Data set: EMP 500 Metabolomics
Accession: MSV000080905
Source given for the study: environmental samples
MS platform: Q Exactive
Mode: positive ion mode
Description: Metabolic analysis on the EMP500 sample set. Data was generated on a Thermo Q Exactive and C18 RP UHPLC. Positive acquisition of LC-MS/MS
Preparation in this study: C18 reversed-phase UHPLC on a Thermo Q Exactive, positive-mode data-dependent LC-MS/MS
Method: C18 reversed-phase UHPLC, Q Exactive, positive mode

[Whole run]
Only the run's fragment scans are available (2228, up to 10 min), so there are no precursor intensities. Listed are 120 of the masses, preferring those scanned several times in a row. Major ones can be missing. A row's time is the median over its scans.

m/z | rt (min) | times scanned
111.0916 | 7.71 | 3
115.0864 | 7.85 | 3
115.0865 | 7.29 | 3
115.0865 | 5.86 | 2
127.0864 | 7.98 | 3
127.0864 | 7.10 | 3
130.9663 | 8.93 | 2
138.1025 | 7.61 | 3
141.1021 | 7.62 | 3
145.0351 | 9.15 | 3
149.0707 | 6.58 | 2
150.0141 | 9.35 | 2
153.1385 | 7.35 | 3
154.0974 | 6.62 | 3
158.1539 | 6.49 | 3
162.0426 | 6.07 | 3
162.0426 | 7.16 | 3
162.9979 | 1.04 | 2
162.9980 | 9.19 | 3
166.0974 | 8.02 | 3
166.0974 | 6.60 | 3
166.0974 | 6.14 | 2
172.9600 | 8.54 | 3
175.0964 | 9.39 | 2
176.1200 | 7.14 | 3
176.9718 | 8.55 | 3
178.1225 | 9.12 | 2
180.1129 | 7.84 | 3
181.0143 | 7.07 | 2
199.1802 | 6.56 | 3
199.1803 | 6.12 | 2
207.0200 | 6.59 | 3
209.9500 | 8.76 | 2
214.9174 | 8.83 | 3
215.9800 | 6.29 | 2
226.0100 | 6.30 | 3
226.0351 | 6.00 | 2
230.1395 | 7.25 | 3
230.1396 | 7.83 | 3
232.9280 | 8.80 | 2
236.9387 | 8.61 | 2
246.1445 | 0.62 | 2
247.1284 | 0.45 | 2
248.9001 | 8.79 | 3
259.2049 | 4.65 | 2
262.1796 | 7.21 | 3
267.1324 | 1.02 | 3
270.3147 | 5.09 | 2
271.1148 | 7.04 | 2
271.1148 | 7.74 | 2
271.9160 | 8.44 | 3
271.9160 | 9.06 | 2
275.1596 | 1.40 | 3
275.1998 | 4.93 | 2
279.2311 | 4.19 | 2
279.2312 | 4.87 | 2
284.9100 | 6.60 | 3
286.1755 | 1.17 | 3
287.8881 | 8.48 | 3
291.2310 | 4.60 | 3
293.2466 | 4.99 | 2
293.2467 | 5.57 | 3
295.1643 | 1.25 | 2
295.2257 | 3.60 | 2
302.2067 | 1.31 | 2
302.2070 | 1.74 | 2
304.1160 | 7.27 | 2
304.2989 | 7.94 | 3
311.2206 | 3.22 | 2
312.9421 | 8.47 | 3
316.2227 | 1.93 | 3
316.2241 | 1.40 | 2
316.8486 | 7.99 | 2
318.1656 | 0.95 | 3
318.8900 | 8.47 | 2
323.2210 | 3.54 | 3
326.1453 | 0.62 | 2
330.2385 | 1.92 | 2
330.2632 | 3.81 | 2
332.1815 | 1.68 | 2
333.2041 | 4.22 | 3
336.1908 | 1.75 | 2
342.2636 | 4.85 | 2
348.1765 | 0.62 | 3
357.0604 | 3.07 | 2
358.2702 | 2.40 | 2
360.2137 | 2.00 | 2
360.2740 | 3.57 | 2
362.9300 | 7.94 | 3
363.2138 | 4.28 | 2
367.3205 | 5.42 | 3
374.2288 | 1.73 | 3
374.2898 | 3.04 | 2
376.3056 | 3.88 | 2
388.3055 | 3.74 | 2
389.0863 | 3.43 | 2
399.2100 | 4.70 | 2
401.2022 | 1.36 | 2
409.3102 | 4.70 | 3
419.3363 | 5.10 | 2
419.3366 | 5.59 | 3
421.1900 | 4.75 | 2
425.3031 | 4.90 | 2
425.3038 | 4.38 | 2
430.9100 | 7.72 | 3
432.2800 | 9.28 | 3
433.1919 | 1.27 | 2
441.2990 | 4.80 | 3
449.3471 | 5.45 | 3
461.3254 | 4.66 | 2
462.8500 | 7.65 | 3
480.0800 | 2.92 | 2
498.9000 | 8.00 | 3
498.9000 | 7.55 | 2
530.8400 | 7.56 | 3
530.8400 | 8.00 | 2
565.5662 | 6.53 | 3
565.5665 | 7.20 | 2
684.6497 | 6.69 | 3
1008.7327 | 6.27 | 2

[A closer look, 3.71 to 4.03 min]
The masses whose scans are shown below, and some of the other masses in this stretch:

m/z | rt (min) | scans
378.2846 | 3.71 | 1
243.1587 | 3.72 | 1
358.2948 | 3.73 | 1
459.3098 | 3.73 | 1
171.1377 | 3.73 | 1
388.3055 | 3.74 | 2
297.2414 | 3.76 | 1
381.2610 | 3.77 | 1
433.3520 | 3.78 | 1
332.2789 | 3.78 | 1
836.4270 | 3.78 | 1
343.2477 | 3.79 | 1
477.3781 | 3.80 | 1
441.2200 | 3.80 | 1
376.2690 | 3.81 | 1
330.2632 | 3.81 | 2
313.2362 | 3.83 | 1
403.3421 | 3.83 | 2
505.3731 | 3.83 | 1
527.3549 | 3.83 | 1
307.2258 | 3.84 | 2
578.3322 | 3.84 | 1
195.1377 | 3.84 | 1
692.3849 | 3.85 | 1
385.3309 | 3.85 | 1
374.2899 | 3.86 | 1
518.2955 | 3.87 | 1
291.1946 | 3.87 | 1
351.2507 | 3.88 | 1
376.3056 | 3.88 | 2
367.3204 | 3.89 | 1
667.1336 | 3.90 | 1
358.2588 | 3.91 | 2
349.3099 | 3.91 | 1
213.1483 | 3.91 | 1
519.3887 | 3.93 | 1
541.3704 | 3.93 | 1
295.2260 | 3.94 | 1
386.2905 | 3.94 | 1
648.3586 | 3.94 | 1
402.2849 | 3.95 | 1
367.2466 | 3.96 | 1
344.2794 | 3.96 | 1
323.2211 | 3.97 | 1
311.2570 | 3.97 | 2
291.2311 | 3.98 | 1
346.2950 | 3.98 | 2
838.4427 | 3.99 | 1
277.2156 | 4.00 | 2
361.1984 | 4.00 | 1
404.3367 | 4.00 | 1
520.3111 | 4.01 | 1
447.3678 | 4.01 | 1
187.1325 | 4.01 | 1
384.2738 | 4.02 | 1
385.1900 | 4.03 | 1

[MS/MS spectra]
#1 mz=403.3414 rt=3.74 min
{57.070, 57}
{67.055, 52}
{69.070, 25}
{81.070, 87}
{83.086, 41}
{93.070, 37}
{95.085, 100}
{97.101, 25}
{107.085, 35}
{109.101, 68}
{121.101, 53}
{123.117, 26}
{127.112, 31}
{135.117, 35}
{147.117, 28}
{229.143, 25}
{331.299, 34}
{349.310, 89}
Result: Ion C23H47O5+, likely [M+H]+ of C23H46O5; structure open.
Peaks:
- 57.070 C4H9+
- 67.055 C5H7+
- 69.070 C5H9+
- 81.070 C6H9+
- 83.086 C6H11+
- 93.070 C7H9+
- 95.085 C7H11+
- 97.101 C7H13+
- 107.085 C8H11+
- 109.101 C8H13+
- 121.101 C9H13+
- 123.117 C9H15+
- 127.112 C8H15O+
- 135.117 C10H15+
- 147.117 C11H15+
- 331.299 C23H39O+
- 349.310 C23H41O2+ (loss of 3 H2O)

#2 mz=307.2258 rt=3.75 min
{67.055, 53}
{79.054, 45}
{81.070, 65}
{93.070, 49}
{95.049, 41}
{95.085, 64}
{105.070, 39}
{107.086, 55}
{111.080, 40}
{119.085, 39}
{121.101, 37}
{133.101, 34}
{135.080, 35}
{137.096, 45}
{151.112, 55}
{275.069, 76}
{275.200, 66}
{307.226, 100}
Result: The ion is C19H31O3+.
Peaks:
- 67.055 C5H7+
- 79.054 C6H7+
- 81.070 C6H9+
- 93.070 C7H9+
- 95.049 C6H7O+
- 95.085 C7H11+
- 105.070 C8H9+
- 107.086 C8H11+
- 111.080 C7H11O+
- 119.085 C9H11+
- 121.101 C9H13+
- 133.101 C10H13+
- 135.080 C9H11O+
- 137.096 C9H13O+
- 151.112 C10H15O+
- 275.200 C18H27O2+ (loss of CH4O)
- 307.226 precursor
Candidates for C19H30O3 [M+H]+, with the chance of each:
- CCC=CCC1C(=O)C=CC1CCCCCCCC(=O)OC 0.10
- something else 0.90

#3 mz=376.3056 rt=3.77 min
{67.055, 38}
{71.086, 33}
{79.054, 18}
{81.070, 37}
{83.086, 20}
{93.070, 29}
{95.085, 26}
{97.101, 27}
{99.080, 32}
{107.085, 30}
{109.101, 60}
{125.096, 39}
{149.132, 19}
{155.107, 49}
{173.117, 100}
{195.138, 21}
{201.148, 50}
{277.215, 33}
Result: Ion C20H42NO5+, likely [M+NH4]+ of C20H38O5; structure open.
Peaks:
- 67.055 C5H7+
- 71.086 C5H11+
- 79.054 C6H7+
- 81.070 C6H9+
- 83.086 C6H11+
- 93.070 C7H9+
- 95.085 C7H11+
- 97.101 C7H13+
- 99.080 C6H11O+
- 107.085 C8H11+
- 109.101 C8H13+
- 125.096 C8H13O+
- 149.132 C11H17+
- 155.107 C9H15O2+
- 173.117 C9H17O3+
- 195.138 C12H19O2+
- 201.148 C11H21O3+
- 277.215 C18H29O2+

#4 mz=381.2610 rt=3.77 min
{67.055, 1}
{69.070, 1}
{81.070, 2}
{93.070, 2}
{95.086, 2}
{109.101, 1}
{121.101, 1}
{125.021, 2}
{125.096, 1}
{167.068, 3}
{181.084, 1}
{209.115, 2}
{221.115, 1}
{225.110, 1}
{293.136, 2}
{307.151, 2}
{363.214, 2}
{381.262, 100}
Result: Best ion formula, uncertain: C22H37O5+. A better scan would help confirm this.

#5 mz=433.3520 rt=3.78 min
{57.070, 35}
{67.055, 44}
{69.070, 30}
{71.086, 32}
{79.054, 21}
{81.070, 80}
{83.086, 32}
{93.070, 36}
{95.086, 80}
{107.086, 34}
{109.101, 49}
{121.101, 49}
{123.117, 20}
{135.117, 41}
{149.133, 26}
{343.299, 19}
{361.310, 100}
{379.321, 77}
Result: Ion C24H49O6+, likely [M+H]+ of C24H48O6; structure open.
Peaks:
- 57.070 C4H9+
- 67.055 C5H7+
- 69.070 C5H9+
- 71.086 C5H11+
- 79.054 C6H7+
- 81.070 C6H9+
- 83.086 C6H11+
- 93.070 C7H9+
- 95.086 C7H11+
- 107.086 C8H11+
- 109.101 C8H13+
- 121.101 C9H13+
- 123.117 C9H15+
- 135.117 C10H15+
- 149.133 C11H17+
- 343.299 C24H39O+
- 361.310 C24H41O2+
- 379.321 C24H43O3+ (loss of 3 H2O)
Candidates for C24H48O6 [M+H]+, with the chance of each:
- CCCCCCCC(O)C(O)CCC(O)C(O)CCCCCCCCCCC(=O)O (in silico) 0.06
- Tetrasclerol F, CCCCCCCCCC(O)C(O)CCC(O)C(O)CCCCCCCCC(=O)O 0.04
- something else 0.90

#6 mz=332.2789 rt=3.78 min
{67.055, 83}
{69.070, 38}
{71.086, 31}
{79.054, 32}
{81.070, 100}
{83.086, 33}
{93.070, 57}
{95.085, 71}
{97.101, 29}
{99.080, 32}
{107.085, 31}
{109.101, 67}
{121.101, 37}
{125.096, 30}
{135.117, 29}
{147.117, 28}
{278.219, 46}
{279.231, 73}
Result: Ion C18H38NO4+, likely [M+NH4]+ of C18H34O4; structure open.
Peaks:
- 67.055 C5H7+
- 69.070 C5H9+
- 71.086 C5H11+
- 79.054 C6H7+
- 81.070 C6H9+
- 83.086 C6H11+
- 93.070 C7H9+
- 95.085 C7H11+
- 97.101 C7H13+
- 99.080 C6H11O+
- 107.085 C8H11+
- 109.101 C8H13+
- 121.101 C9H13+
- 125.096 C8H13O+
- 135.117 C10H15+
- 147.117 C11H15+
- 279.231 C18H31O2+ (loss of 2 H2O + NH3)

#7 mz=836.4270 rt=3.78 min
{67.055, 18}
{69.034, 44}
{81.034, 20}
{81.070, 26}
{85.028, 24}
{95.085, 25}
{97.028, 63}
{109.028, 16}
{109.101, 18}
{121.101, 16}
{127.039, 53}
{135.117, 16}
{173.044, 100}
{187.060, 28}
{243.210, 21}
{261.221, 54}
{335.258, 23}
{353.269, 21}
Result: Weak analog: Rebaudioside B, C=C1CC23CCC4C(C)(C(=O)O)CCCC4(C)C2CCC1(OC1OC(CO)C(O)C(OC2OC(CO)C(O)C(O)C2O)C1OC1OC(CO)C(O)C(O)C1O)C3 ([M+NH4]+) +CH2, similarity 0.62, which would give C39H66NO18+. By mass alone: 135.117 C10H15+, 127.039 C6H7O3+, 121.101 C9H13+, 109.101 C8H13+, 109.028 C6H5O2+, 97.028 C5H5O2+, 95.085 C7H11+, 85.028 C4H5O2+, 81.070 C6H9+, 81.034 C5H5O+, 69.034 C4H5O+, 67.055 C5H7+.

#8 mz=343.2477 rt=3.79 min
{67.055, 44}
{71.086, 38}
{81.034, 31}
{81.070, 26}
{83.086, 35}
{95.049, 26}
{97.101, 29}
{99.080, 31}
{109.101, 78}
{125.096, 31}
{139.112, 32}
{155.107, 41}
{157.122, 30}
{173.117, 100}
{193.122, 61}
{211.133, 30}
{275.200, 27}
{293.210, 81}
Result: Tentatively the lipid FA 18:2;O3 methyl ester (C19H34O5, [M+H]+).
Peaks:
- 67.055 C5H7+
- 71.086 C5H11+
- 81.034 C5H5O+
- 81.070 C6H9+
- 83.086 C6H11+
- 95.049 C6H7O+
- 97.101 C7H13+
- 99.080 C6H11O+
- 109.101 C8H13+
- 125.096 C8H13O+
- 139.112 C9H15O+
- 155.107 C9H15O2+
- 157.122 C9H17O2+
- 173.117 C9H17O3+
- 211.133 C12H19O3+
- 275.200 C18H27O2+
- 293.210 C18H29O3+

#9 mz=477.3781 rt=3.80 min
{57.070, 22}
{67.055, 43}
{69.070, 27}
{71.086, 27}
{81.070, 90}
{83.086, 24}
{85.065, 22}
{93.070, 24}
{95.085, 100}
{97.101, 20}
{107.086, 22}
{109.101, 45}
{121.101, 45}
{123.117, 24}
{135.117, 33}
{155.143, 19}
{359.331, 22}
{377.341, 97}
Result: Ion C26H53O7+, likely [M+H]+ of C26H52O7; structure open.
Peaks:
- 57.070 C4H9+
- 67.055 C5H7+
- 69.070 C5H9+
- 71.086 C5H11+
- 81.070 C6H9+
- 83.086 C6H11+
- 85.065 C5H9O+
- 93.070 C7H9+
- 95.085 C7H11+
- 97.101 C7H13+
- 107.086 C8H11+
- 109.101 C8H13+
- 121.101 C9H13+
- 123.117 C9H15+
- 135.117 C10H15+
- 155.143 C10H19O+
- 359.331 C25H43O+
- 377.341 C25H45O2+
Candidates for C26H52O7 [M+H]+, with the chance of each:
- cyclohexacosane-1,1,2,2,3,3,4-heptol, OC1CCCCCCCCCCCCCCCCCCCCCCC(O)(O)C(O)(O)C1(O)O 0.08
- CCCCCCCCCC(O)C(O)CCC(O)C(O)CCCCCCCCCC(O)C(=O)O (in silico) 0.05
- something else 0.87

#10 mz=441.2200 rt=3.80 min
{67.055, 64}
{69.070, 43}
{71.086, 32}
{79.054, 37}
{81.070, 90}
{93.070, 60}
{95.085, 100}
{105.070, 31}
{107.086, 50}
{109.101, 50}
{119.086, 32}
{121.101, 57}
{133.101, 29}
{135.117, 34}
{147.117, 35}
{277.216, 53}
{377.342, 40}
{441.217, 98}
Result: Tentative formulas, best first: C25H33N2O3S+ 0.42. By mass alone: 147.117 C11H15+, 135.117 C10H15+, 133.101 C10H13+, 121.101 C9H13+, 119.086 C9H11+, 109.101 C8H13+, 107.086 C8H11+, 105.070 C8H9+, 95.085 C7H11+, 93.070 C7H9+, 81.070 C6H9+, 79.054 C6H7+, 71.086 C5H11+, 69.070 C5H9+, 67.055 C5H7+.

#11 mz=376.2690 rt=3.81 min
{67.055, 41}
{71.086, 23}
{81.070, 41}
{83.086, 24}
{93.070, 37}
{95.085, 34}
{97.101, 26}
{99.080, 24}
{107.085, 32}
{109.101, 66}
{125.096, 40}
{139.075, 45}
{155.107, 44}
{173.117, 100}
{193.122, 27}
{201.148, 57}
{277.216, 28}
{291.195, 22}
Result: Ion C19H38NO6+, likely [M+NH4]+ of C19H34O6; structure open.
Peaks:
- 67.055 C5H7+
- 71.086 C5H11+
- 81.070 C6H9+
- 83.086 C6H11+
- 93.070 C7H9+
- 95.085 C7H11+
- 97.101 C7H13+
- 99.080 C6H11O+
- 107.085 C8H11+
- 109.101 C8H13+
- 125.096 C8H13O+
- 139.075 C8H11O2+
- 155.107 C9H15O2+
- 173.117 C9H17O3+
- 193.122 C12H17O2+
- 201.148 C11H21O3+
- 277.216 C18H29O2+
- 291.195 C18H27O3+

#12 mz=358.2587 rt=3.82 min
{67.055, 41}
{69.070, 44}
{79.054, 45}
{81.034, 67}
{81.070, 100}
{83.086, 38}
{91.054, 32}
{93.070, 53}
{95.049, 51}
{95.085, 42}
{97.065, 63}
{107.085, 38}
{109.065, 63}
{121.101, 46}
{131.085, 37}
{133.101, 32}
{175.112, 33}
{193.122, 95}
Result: Ion C19H36NO5+, likely [M+NH4]+ of C19H32O5; structure open.
Peaks:
- 67.055 C5H7+
- 69.070 C5H9+
- 79.054 C6H7+
- 81.034 C5H5O+
- 81.070 C6H9+
- 83.086 C6H11+
- 91.054 C7H7+
- 93.070 C7H9+
- 95.049 C6H7O+
- 95.085 C7H11+
- 97.065 C6H9O+
- 107.085 C8H11+
- 109.065 C7H9O+
- 121.101 C9H13+
- 131.085 C10H11+
- 133.101 C10H13+
- 175.112 C12H15O+
- 193.122 C12H17O2+

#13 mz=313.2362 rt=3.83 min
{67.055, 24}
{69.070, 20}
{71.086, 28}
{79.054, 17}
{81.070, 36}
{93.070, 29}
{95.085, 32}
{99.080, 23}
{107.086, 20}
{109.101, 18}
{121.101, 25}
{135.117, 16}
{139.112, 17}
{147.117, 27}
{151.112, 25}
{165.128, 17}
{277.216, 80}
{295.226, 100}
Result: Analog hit: FA 18:2;O3 | [M+H-H2O]+ | delta +2.0157 | +H2. Ion formula C18H33O4+. Probably two more hydrogens (a reduced form); the site is not known. Treat the relationship as a lead only.
Peaks:
- 67.055 C5H7+
- 69.070 C5H9+
- 71.086 C5H11+
- 79.054 C6H7+
- 81.070 C6H9+
- 93.070 C7H9+
- 95.085 C7H11+
- 99.080 C6H11O+
- 107.086 C8H11+
- 109.101 C8H13+
- 121.101 C9H13+
- 135.117 C10H15+
- 139.112 C9H15O+
- 147.117 C11H15+
- 151.112 C10H15O+
- 165.128 C11H17O+
- 277.216 C18H29O2+ (loss of 2 H2O)
- 295.226 C18H31O3+ (loss of H2O)

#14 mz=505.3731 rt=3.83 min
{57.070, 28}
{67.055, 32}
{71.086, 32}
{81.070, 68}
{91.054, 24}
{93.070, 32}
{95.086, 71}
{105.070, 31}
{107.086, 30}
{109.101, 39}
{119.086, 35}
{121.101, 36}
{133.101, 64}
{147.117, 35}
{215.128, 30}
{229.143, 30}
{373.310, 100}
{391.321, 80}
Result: Ion C27H53O8+, likely [M+H]+ of C27H52O8; structure open.
Peaks:
- 57.070 C4H9+
- 67.055 C5H7+
- 71.086 C5H11+
- 81.070 C6H9+
- 91.054 C7H7+
- 93.070 C7H9+
- 95.086 C7H11+
- 105.070 C8H9+
- 107.086 C8H11+
- 109.101 C8H13+
- 119.086 C9H11+
- 121.101 C9H13+
- 133.101 C10H13+
- 147.117 C11H15+
- 215.128 C11H19O4+
- 229.143 C12H21O4+
- 373.310 C25H41O2+
- 391.321 C25H43O3+
Candidates for C27H52O8 [M+H]+, with the chance of each:
- Tetrasclerol D, CCCCCCCCCCC(O)C(O)CCC(O)C(O)CCCC(CCCCC(=O)O)OC(C)=O 0.11
- CCCCCCCCCC(O)C(O)CCC(O)C(O)CCCCC(CCCCC(=O)O)OC(C)=O (in silico) 0.03
- something else 0.86

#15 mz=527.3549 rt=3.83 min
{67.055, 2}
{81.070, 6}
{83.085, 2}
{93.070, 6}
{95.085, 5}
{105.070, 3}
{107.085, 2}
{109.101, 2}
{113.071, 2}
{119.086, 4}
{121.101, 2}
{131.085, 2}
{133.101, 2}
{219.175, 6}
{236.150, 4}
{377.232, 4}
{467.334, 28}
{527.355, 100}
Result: Elutes with scan 14, and together they fit one molecule, C27H52O8, as [M+H]+ there and [M+Na]+ here. The ion is then C27H52NaO8+.
Peaks:
- 67.055 C5H7+
- 81.070 C6H9+
- 83.085 C6H11+
- 93.070 C7H9+
- 95.085 C7H11+
- 105.070 C8H9+
- 107.085 C8H11+
- 109.101 C8H13+
- 119.086 C9H11+
- 121.101 C9H13+
- 131.085 C10H11+
- 133.101 C10H13+
- 219.175 C15H23O+
- 467.334 C25H48NaO6+ (loss of C2H4O2)
- 527.355 precursor

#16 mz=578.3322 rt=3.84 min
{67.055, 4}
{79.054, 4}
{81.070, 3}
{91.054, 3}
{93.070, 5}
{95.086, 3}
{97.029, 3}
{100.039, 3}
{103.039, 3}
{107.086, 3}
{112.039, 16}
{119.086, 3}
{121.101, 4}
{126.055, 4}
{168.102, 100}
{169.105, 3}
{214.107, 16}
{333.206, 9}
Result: Ion C31H48NO9+, likely [M+H]+ of C31H47NO9; structure open.
Peaks:
- 79.054 C6H7+
- 93.070 C7H9+
- 112.039 C5H6NO2+
- 168.102 C9H14NO2+
- 214.107 C10H16NO4+
- 333.206 C20H29O4+

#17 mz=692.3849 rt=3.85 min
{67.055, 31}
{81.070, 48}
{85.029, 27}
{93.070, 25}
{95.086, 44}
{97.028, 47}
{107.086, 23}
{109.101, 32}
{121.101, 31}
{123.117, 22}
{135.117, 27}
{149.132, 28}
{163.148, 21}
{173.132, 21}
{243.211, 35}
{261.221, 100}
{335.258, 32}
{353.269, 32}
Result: Ion C33H58NO14+, likely [M+NH4]+ of C33H54O14; structure open.
Peaks:
- 67.055 C5H7+
- 81.070 C6H9+
- 85.029 C4H5O2+
- 93.070 C7H9+
- 95.086 C7H11+
- 97.028 C5H5O2+
- 107.086 C8H11+
- 109.101 C8H13+
- 121.101 C9H13+
- 123.117 C9H15+
- 135.117 C10H15+
- 149.132 C11H17+
- 163.148 C12H19+
- 173.132 C13H17+
- 243.211 C18H27+
- 261.221 C18H29O+
- 335.258 C21H35O3+
- 353.269 C21H37O4+

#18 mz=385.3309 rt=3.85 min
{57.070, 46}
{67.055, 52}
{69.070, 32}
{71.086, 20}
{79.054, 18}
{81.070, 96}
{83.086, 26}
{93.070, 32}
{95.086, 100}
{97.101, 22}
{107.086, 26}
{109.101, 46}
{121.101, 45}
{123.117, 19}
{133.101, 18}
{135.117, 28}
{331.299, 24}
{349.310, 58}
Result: Appears at about the same time as scan 1, and the two masses fit one molecule, C23H46O5, as [M+H]+ there and [M+H-H2O]+ here. That would make the ion C23H45O4+.
Peaks:
- 57.070 C4H9+
- 67.055 C5H7+
- 69.070 C5H9+
- 71.086 C5H11+
- 79.054 C6H7+
- 81.070 C6H9+
- 83.086 C6H11+
- 93.070 C7H9+
- 95.086 C7H11+
- 97.101 C7H13+
- 107.086 C8H11+
- 109.101 C8H13+
- 121.101 C9H13+
- 123.117 C9H15+
- 133.101 C10H13+
- 135.117 C10H15+

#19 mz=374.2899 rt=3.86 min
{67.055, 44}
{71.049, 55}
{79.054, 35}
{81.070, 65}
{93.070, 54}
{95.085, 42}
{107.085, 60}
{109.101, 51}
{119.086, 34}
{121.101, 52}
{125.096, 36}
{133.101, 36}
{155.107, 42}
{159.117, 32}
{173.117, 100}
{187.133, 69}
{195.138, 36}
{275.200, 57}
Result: Ion C20H40NO5+, likely [M+NH4]+ of C20H36O5; structure open.
Peaks:
- 67.055 C5H7+
- 71.049 C4H7O+
- 79.054 C6H7+
- 81.070 C6H9+
- 93.070 C7H9+
- 95.085 C7H11+
- 107.085 C8H11+
- 109.101 C8H13+
- 119.086 C9H11+
- 121.101 C9H13+
- 125.096 C8H13O+
- 133.101 C10H13+
- 155.107 C9H15O2+
- 159.117 C12H15+
- 173.117 C9H17O3+
- 187.133 C10H19O3+
- 195.138 C12H19O2+
- 275.200 C18H27O2+

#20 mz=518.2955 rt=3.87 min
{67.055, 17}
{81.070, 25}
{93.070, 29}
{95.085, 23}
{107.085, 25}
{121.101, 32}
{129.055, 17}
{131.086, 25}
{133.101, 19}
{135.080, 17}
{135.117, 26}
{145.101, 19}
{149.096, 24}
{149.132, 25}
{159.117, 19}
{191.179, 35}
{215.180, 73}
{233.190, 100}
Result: Best ion formula, uncertain: C25H44NO10+. A better scan would help confirm this.
Peaks:
- 67.055 C5H7+
- 81.070 C6H9+
- 93.070 C7H9+
- 95.085 C7H11+
- 107.085 C8H11+
- 121.101 C9H13+
- 129.055 C6H9O3+
- 131.086 C10H11+
- 133.101 C10H13+
- 135.080 C9H11O+
- 135.117 C10H15+
- 145.101 C11H13+
- 149.096 C10H13O+
- 149.132 C11H17+
- 159.117 C12H15+
- 191.179 C14H23+
- 215.180 C16H23+
- 233.190 C16H25O+

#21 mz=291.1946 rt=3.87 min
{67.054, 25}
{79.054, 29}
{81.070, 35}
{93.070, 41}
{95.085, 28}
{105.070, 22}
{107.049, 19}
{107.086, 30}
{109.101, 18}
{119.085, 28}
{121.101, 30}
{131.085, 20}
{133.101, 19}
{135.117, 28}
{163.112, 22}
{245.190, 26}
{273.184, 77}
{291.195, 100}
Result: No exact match. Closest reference: FA 18:4 ([M+H]+ 277.2162), shifted by +13.9793 (+O -H2). Likely C18H26O3, observed as [M+H]+. Suggests CH2 oxidized to a carbonyl. Treat the relationship as a lead only.
Peaks:
- 67.054 C5H7+
- 79.054 C6H7+
- 81.070 C6H9+
- 93.070 C7H9+
- 95.085 C7H11+
- 105.070 C8H9+
- 107.049 C7H7O+
- 107.086 C8H11+
- 109.101 C8H13+
- 119.085 C9H11+
- 121.101 C9H13+
- 131.085 C10H11+
- 133.101 C10H13+
- 135.117 C10H15+
- 163.112 C11H15O+
- 273.184 C18H25O2+ (loss of H2O)
- 291.195 precursor

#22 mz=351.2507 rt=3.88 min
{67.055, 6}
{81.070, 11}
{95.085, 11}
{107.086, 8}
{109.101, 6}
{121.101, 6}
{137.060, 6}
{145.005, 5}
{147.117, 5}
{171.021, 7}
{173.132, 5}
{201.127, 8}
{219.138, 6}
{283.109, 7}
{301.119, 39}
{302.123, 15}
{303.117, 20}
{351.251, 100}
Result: Best ion formula, uncertain: C21H35O4+. A better scan would help confirm this.

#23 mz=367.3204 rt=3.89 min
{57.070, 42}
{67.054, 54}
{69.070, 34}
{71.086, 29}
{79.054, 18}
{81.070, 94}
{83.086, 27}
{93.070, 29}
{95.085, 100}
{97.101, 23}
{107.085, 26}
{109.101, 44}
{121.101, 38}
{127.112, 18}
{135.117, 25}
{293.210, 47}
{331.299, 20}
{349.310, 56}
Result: Elutes with scan 1, and together they fit one molecule, C23H46O5, as [M+H]+ there and [M+H-2H2O]+ here. So this ion is probably C23H43O3+.
Peaks:
- 57.070 C4H9+
- 67.054 C5H7+
- 69.070 C5H9+
- 71.086 C5H11+
- 79.054 C6H7+
- 81.070 C6H9+
- 83.086 C6H11+
- 93.070 C7H9+
- 95.085 C7H11+
- 97.101 C7H13+
- 107.085 C8H11+
- 109.101 C8H13+
- 121.101 C9H13+
- 127.112 C8H15O+
- 135.117 C10H15+
- 331.299 C23H39O+ (loss of 2 H2O)
- 349.310 C23H41O2+ (loss of H2O)

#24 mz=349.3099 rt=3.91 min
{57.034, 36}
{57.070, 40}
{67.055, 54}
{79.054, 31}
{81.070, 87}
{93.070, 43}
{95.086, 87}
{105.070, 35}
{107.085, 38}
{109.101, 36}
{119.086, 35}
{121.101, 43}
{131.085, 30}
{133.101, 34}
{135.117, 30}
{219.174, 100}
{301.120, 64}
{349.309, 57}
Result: The ion is C23H41O2+.
Peaks:
- 57.034 C3H5O+
- 57.070 C4H9+
- 67.055 C5H7+
- 79.054 C6H7+
- 81.070 C6H9+
- 93.070 C7H9+
- 95.086 C7H11+
- 105.070 C8H9+
- 107.085 C8H11+
- 109.101 C8H13+
- 119.086 C9H11+
- 121.101 C9H13+
- 131.085 C10H11+
- 133.101 C10H13+
- 135.117 C10H15+
- 219.174 C15H23O+
- 349.309 precursor

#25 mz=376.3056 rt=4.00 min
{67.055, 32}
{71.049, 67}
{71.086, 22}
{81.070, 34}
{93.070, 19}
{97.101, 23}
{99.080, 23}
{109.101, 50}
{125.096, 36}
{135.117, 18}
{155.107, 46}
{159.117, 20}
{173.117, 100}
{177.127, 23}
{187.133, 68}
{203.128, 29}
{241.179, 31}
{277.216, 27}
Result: Ion C20H42NO5+, likely [M+NH4]+ of C20H38O5; structure open.
Peaks:
- 67.055 C5H7+
- 71.049 C4H7O+
- 71.086 C5H11+
- 81.070 C6H9+
- 93.070 C7H9+
- 97.101 C7H13+
- 99.080 C6H11O+
- 109.101 C8H13+
- 125.096 C8H13O+
- 135.117 C10H15+
- 155.107 C9H15O2+
- 159.117 C12H15+
- 173.117 C9H17O3+
- 177.127 C12H17O+
- 187.133 C10H19O3+
- 203.128 C10H19O4+
- 277.216 C18H29O2+

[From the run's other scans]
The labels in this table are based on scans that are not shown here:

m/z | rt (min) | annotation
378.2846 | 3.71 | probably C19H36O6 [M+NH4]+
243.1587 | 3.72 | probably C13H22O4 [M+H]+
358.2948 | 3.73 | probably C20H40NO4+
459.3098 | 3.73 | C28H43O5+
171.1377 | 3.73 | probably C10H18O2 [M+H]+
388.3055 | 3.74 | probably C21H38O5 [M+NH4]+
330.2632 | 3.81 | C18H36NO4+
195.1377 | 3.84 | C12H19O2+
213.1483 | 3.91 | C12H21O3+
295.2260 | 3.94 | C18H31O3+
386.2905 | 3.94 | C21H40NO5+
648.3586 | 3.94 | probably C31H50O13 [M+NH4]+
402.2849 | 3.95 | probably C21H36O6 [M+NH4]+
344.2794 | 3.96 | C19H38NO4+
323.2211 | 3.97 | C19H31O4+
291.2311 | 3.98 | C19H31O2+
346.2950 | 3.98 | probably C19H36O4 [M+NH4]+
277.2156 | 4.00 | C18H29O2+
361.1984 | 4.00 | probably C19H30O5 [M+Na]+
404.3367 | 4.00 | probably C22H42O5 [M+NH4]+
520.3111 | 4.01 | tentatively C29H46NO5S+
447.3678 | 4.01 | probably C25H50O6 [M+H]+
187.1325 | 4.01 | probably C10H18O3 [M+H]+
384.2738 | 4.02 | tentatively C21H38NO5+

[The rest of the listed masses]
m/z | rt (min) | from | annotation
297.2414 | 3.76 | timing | probably [M+H-H2O]+ of the molecule that gives 332.2789 (C18H34O4)
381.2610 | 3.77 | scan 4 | tentatively C22H37O5+
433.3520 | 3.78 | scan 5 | probably C24H48O6 [M+H]+
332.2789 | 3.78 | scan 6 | probably C18H34O4 [M+NH4]+
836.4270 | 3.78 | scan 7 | unlabelled
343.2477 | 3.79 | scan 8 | tentatively FA 18:2;O3 methyl ester, C19H34O5 [M+H]+
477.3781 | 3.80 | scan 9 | probably C26H52O7 [M+H]+
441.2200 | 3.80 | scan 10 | unlabelled
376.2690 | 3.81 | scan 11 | probably C19H34O6 [M+NH4]+
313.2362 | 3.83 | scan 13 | C18H33O4+
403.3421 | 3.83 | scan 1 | probably C23H46O5 [M+H]+
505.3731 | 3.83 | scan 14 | probably C27H52O8 [M+H]+
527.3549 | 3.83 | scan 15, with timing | probably [M+Na]+ of the molecule that gives 505.3731 (C27H52O8)
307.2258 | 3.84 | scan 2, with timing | probably [M+H-2H2O]+ of the molecule that gives 343.2477 (tentatively FA 18:2;O3 methyl ester)
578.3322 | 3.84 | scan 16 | probably C31H47NO9 [M+H]+
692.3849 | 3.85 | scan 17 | probably C33H54O14 [M+NH4]+
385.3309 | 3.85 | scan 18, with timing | probably [M+H-H2O]+ of the molecule that gives 403.3421 (C23H46O5)
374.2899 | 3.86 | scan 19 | probably C20H36O5 [M+NH4]+
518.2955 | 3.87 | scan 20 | tentatively C25H44NO10+
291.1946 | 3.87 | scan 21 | probably C18H26O3 [M+H]+
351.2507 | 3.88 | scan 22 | tentatively C21H35O4+
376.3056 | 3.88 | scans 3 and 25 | probably C20H38O5 [M+NH4]+
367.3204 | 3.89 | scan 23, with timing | probably [M+H-2H2O]+ of the molecule that gives 403.3421 (C23H46O5)
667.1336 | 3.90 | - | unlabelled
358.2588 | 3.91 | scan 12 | probably C19H32O5 [M+NH4]+
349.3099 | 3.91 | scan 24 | C23H41O2+
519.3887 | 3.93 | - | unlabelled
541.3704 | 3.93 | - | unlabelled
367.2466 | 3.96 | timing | probably [M+H-H2O]+ of the molecule that gives 402.2849 (C21H36O6)
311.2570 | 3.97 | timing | probably [M+H-H2O]+ of the molecule that gives 346.2950 (C19H36O4)
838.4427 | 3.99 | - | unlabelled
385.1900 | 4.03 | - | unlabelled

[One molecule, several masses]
- At 3.78 min, 2 masses probably come from one molecule, C18H34O4: 332.2789 [M+NH4]+ and 297.2414 [M+H-H2O]+.
- At 3.79 min, 2 masses probably come from one molecule, tentatively FA 18:2;O3 methyl ester (C19H34O5): 343.2477 [M+H]+ and 307.2258 [M+H-2H2O]+.
- At 3.83 min, 3 masses probably come from one molecule, C23H46O5: 403.3421 [M+H]+, 385.3309 [M+H-H2O]+ and 367.3204 [M+H-2H2O]+.
- At 3.83 min, 2 masses probably come from one molecule, C27H52O8: 505.3731 [M+H]+ and 527.3549 [M+Na]+.
- At 3.95 min, 2 masses probably come from one molecule, C21H36O6: 402.2849 [M+NH4]+ and 367.2466 [M+H-H2O]+.
- At 3.98 min, 2 masses probably come from one molecule, C19H36O4: 346.2950 [M+NH4]+ and 311.2570 [M+H-H2O]+.